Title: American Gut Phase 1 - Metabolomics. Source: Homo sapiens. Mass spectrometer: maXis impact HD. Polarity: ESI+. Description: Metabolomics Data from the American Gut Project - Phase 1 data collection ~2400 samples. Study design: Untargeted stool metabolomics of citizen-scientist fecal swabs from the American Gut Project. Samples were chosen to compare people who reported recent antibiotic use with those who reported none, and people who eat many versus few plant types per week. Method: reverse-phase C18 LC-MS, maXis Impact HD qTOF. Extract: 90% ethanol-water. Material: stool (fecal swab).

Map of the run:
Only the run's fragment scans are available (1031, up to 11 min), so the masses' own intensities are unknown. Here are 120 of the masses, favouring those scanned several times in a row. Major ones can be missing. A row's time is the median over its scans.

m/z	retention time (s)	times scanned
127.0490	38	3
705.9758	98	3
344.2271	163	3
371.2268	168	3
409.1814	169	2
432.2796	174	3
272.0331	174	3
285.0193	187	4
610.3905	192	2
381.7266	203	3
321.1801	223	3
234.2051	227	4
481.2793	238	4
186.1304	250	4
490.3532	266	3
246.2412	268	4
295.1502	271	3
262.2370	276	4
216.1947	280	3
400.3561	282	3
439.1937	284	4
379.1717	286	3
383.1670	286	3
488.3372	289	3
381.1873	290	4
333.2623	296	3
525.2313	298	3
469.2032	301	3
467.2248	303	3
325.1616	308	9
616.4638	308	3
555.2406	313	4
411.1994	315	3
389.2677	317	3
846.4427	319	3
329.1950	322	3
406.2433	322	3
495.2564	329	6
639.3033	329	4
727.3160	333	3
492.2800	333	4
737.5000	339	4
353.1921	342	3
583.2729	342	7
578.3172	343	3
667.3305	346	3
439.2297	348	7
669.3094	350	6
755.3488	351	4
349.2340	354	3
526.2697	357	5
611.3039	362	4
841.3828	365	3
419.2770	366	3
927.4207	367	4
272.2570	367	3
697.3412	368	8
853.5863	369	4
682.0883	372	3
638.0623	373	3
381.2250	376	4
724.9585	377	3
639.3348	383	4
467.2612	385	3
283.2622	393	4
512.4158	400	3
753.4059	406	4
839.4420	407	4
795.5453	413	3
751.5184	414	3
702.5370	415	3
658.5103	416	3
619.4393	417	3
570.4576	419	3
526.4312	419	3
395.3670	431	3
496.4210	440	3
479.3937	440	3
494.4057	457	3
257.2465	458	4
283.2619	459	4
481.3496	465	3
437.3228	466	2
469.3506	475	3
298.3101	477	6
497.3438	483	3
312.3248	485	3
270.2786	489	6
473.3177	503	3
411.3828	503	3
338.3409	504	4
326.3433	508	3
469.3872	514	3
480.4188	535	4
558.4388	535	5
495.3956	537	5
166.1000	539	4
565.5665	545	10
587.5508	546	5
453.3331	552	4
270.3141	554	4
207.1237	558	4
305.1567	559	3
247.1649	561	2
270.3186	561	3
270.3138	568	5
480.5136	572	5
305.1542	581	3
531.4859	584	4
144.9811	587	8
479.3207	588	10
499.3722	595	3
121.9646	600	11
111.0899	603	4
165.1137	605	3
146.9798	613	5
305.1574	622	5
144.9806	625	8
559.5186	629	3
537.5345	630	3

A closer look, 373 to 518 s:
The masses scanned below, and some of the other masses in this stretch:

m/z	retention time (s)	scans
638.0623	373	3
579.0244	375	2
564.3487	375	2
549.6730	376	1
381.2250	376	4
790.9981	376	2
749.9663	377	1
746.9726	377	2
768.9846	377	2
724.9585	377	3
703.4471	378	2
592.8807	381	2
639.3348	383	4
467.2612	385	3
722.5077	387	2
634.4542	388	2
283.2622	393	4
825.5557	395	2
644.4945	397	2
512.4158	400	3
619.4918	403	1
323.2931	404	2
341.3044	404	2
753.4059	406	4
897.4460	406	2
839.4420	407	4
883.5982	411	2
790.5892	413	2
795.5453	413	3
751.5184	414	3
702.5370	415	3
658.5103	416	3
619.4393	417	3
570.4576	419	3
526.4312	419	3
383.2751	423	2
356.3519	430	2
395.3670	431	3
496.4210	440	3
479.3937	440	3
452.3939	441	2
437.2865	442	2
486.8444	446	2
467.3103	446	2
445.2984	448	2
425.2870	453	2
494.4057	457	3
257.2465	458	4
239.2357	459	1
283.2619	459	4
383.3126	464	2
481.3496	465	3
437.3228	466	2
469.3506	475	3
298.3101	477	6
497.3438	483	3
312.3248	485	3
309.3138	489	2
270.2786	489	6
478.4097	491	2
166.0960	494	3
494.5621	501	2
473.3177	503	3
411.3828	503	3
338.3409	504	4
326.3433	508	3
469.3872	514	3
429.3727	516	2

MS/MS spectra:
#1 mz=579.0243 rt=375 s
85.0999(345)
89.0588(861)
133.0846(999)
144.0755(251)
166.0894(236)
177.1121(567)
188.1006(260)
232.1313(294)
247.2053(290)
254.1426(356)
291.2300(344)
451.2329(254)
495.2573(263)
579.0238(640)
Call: Fragments with one fitting formula: 144.0755 C5H10N3O2+, 89.0588 C4H9O2+. No formula scored well. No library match.

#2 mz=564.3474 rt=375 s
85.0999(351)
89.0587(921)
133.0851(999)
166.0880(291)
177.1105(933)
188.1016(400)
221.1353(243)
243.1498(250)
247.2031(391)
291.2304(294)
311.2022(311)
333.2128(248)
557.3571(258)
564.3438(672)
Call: Fragments with one fitting formula: 89.0587 C4H9O2+. No formula scored well. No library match.

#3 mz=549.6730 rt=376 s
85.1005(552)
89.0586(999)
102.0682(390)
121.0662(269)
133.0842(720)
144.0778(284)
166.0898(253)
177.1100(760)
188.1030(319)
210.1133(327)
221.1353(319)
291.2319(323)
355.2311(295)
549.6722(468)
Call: Fragments with one fitting formula: 89.0586 C4H9O2+, 85.1005 C6H13+. No formula scored well. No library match.

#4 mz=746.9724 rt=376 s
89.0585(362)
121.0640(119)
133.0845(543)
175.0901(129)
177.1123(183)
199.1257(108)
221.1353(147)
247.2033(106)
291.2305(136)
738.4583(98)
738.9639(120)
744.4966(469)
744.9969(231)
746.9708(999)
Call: No formula scored well. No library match.

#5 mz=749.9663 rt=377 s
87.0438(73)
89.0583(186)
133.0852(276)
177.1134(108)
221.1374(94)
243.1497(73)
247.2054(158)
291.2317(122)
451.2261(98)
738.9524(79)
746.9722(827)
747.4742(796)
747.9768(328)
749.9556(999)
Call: Fragments with one fitting formula: 87.0438 C4H7O2+. No formula scored well. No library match.

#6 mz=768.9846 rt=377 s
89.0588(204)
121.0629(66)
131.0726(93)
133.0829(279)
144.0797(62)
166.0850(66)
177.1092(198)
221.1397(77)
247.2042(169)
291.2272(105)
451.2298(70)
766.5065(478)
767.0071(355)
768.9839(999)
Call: Fragments with one fitting formula: 144.0797 C10H10N+, 89.0588 C4H9O2+. No formula scored well. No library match.

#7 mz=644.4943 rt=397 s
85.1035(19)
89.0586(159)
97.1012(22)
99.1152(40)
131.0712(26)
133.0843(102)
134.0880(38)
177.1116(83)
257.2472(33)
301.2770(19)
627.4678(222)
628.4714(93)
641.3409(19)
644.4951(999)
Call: Likely formula C32H66O11 ([M+NH4]+, ion C32H70NO11+). (p = 0.94). Likely class: Organooxygen compounds.
Chance of each structure for C32H66O11 [M+NH4]+:
  0.51 CCCCCCCCCCCCOCCOCCOCCOCCOCCOCCOCCOCCOCCOCCO
  0.49 something else

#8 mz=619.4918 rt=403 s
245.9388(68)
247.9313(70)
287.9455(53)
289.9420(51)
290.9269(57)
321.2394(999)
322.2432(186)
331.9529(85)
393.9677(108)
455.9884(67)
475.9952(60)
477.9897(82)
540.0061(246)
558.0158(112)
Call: Composition C36H68NaO6+; not identified further. (p = 0.90)

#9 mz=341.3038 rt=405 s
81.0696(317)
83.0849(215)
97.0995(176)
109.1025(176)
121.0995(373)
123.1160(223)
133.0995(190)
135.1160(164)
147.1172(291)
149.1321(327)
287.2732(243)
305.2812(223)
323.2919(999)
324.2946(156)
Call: Likely formula C21H40O3 ([M+H]+, ion C21H41O3+). (p = 0.94).
Chance of each structure for C21H40O3 [M+H]+:
  0.27 henicosa-12,15-diene-1,2,4-triol, CCCCCC=CCC=CCCCCCCCC(O)CC(O)CO
  0.05 henicosa-12,15-diene-1,2,3-triol, CCCCCC=CCC=CCCCCCCCCC(O)C(O)CO
  0.68 something else

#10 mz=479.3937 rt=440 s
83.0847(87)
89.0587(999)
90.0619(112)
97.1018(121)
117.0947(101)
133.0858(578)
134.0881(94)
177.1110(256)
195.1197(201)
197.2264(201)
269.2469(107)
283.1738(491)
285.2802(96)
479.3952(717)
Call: Assigned product ions: 283.1738 C12H27O7+, 197.2264 C14H29+, 97.1018 C7H13+. Likely formula C26H54O7 ([M+H]+, ion C26H55O7+). (p = 0.95). Likely class: Organooxygen compounds.
Chance of each structure for C26H54O7 [M+H]+:
  0.47 3,6,9,12,15,18-Hexaoxadotriacontan-1-ol, CCCCCCCCCCCCCCOCCOCCOCCOCCOCCOCCO
  0.53 something else

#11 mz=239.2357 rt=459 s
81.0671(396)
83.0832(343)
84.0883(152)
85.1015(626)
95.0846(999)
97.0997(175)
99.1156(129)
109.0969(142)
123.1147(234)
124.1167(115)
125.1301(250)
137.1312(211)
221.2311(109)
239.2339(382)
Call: Composition C16H31O+; not identified further. This scan alone may not settle the call.

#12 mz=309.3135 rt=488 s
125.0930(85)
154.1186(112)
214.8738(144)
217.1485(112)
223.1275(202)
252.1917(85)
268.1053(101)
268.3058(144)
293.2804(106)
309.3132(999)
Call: Ion formula probably C21H41O+. This scan alone may not settle the call.

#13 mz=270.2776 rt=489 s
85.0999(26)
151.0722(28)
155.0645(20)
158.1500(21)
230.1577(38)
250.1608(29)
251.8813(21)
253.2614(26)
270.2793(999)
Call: Ion formula probably C17H36NO+. This scan alone may not settle the call.

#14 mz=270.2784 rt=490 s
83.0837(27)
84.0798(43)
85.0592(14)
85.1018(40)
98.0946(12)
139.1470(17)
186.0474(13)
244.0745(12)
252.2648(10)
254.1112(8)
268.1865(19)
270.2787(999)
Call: Composition C17H36NO+; not identified further.

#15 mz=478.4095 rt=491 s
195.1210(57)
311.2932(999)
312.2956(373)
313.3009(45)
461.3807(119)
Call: Mass differences fit NH3 to 461.3807. Composition C26H56NO6+; not identified further. Much of the strong signal is not assigned to this ion.

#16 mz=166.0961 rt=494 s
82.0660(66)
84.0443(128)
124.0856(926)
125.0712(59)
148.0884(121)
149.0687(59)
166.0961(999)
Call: Mass differences fit C2H2O to 124.0856. Fragments with one fitting formula: 125.0712 C6H9N2O+, 84.0443 C4H6NO+. No formula scored well. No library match.

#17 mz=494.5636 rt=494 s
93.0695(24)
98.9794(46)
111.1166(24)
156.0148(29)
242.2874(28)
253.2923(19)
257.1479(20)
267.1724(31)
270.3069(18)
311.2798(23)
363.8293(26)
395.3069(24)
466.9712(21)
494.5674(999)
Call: Ion formula probably C34H72N+. This scan alone may not settle the call.

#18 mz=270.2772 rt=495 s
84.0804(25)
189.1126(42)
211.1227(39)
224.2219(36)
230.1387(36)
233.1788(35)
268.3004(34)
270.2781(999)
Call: Ion formula probably C17H36NO+. This scan alone may not settle the call.

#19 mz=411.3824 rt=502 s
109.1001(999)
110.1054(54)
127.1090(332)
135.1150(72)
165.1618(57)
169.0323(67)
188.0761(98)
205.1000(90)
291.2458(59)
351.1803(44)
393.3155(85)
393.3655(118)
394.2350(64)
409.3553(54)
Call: Likely formula C26H50O3 ([M+H]+, ion C26H51O3+). This scan alone may not settle the call. (p = 0.75)

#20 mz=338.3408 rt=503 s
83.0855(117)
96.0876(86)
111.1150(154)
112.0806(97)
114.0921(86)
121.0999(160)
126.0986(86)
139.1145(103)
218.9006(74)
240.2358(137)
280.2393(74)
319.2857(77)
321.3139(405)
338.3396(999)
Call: Mass differences fit NH3 to 321.3139. Ion formula probably C22H44NO+.

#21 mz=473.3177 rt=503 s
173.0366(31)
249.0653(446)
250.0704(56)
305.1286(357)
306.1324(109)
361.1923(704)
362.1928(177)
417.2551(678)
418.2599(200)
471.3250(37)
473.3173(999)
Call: Likely formula C29H45O3P ([M+H]+, ion C29H46O3P+). (p = 0.93). Likely class: Benzene and substituted derivatives.
Chance of each structure for C29H45O3P [M+H]+:
  0.25 CC(C)(C)c1ccc(OP(C)(=O)Oc2ccc(C(C)(C)C)cc2C(C)(C)C)c(C(C)(C)C)c1
  0.14 bis(2,4-ditert-butylphenyl) methyl phosphite, COP(Oc1ccc(C(C)(C)C)cc1C(C)(C)C)Oc1ccc(C(C)(C)C)cc1C(C)(C)C
  0.11 Cc1cc(C(C)(C)C)c(OP(O)Oc2ccc(C(C)(C)C)cc2C(C)(C)C)c(C(C)(C)C)c1
  0.50 something else

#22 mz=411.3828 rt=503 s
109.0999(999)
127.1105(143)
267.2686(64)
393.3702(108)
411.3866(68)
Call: Mass differences fit H2O to 393.3702. Composition C26H51O3+; not identified further. This scan alone may not settle the call.

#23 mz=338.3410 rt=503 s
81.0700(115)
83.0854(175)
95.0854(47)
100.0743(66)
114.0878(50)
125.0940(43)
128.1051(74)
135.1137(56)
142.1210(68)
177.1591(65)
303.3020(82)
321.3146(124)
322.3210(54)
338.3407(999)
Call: Mass differences fit NH3 to 321.3146, H2O + NH3 to 303.3020. A weak lead: FA 22:1 amide, C22H43NO, [M+H]+.

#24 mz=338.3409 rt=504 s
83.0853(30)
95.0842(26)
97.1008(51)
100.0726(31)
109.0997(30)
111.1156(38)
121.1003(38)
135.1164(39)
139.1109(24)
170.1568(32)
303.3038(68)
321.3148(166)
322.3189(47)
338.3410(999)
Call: Likely formula C22H43NO ([M+H]+, ion C22H44NO+). (p = 0.96) Likely class: Fatty Acyls.

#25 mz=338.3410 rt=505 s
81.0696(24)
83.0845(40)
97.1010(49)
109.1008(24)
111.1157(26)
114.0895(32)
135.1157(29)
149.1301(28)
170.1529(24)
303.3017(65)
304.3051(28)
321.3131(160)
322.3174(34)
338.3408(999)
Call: Mass differences fit NH3 to 321.3131. A weak lead: FA 22:1 amide, C22H43NO, [M+H]+. (p = 0.50)

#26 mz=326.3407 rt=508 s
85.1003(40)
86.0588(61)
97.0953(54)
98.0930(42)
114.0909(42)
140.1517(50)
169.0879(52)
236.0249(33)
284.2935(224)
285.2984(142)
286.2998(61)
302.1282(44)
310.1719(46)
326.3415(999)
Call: Mass differences fit C3H6 to 284.2935. Composition C21H44NO+; not identified further. This scan alone may not settle the call.

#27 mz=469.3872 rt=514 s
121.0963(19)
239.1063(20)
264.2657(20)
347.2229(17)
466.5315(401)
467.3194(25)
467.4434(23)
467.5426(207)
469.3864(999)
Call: Ion formula probably C26H54NaO5+. This ion alone may not settle the call.

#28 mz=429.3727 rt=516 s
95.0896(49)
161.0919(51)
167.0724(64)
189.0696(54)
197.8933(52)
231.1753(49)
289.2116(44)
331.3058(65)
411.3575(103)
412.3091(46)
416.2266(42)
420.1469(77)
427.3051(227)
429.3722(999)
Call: Composition C29H49O2+; not identified further. This scan alone may not settle the call.

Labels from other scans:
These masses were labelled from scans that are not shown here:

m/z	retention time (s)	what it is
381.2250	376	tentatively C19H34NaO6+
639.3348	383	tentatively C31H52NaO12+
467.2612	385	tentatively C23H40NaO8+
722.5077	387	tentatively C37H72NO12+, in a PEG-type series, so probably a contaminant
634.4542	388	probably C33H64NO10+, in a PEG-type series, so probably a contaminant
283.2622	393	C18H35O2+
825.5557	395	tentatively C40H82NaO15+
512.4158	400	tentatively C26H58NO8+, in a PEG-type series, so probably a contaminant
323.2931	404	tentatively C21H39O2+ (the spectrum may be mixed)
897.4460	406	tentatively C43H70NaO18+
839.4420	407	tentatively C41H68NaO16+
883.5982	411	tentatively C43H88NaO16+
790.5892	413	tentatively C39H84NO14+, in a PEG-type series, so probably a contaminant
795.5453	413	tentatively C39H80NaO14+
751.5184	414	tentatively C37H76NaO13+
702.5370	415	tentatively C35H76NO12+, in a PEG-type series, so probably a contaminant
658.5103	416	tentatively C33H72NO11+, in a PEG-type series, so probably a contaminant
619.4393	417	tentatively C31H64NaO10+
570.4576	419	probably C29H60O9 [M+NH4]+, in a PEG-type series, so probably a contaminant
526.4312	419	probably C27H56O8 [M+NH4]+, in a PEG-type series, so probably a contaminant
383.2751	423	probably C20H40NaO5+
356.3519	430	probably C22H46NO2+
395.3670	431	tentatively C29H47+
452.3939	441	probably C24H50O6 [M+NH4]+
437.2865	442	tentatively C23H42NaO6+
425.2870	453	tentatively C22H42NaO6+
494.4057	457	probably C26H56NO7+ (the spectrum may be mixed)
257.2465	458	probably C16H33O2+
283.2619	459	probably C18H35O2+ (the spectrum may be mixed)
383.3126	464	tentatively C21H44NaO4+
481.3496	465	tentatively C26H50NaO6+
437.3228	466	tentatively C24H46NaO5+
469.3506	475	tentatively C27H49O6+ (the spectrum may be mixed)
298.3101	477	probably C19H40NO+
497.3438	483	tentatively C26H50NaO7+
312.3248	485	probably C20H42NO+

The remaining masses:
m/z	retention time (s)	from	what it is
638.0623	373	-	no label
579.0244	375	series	probably an ethoxylated polymer, in a series with steps of C2H4O
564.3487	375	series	probably an ethoxylated polymer, in a series with steps of C2H4O
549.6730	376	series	probably an ethoxylated polymer, in a series with steps of C2H4O
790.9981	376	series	probably an ethoxylated polymer, in a series with steps of C2H4O
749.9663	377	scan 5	no label
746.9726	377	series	probably an ethoxylated polymer, in a series with steps of C2H4O
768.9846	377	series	probably an ethoxylated polymer, in a series with steps of C2H4O
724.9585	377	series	probably an ethoxylated polymer, in a series with steps of C2H4O
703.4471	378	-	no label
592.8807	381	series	probably an ethoxylated polymer, in a series with steps of C2H4O
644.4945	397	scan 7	probably C32H66O11 [M+NH4]+, in a PEG-type series, so probably a contaminant
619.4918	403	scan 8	C36H68NaO6+
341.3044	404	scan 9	probably C21H40O3 [M+H]+
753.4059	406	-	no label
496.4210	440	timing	probably [M+NH4]+ of the molecule that gives 479.3937 (C26H54O7)
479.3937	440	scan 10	probably C26H54O7 [M+H]+
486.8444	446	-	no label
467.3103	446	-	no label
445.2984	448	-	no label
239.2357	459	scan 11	probably C16H31O+
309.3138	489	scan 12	tentatively C21H41O+
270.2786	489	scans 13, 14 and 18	tentatively C17H36NO+
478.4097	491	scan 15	probably C26H56NO6+ (the spectrum may be mixed)
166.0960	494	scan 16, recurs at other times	no label (perhaps background, or a peak's tail)
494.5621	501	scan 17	tentatively C34H72N+
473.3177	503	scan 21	probably C29H45O3P [M+H]+
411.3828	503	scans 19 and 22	probably C26H50O3 [M+H]+
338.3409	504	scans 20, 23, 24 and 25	tentatively FA 22:1 amide, C22H43NO [M+H]+, usually a lab contaminant
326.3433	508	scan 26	probably C21H44NO+
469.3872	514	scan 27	tentatively C26H54NaO5+
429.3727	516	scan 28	probably C29H49O2+

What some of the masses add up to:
- At 440 s, 2 masses probably come from one molecule, C26H54O7: 479.3937 [M+H]+ and 496.4210 [M+NH4]+.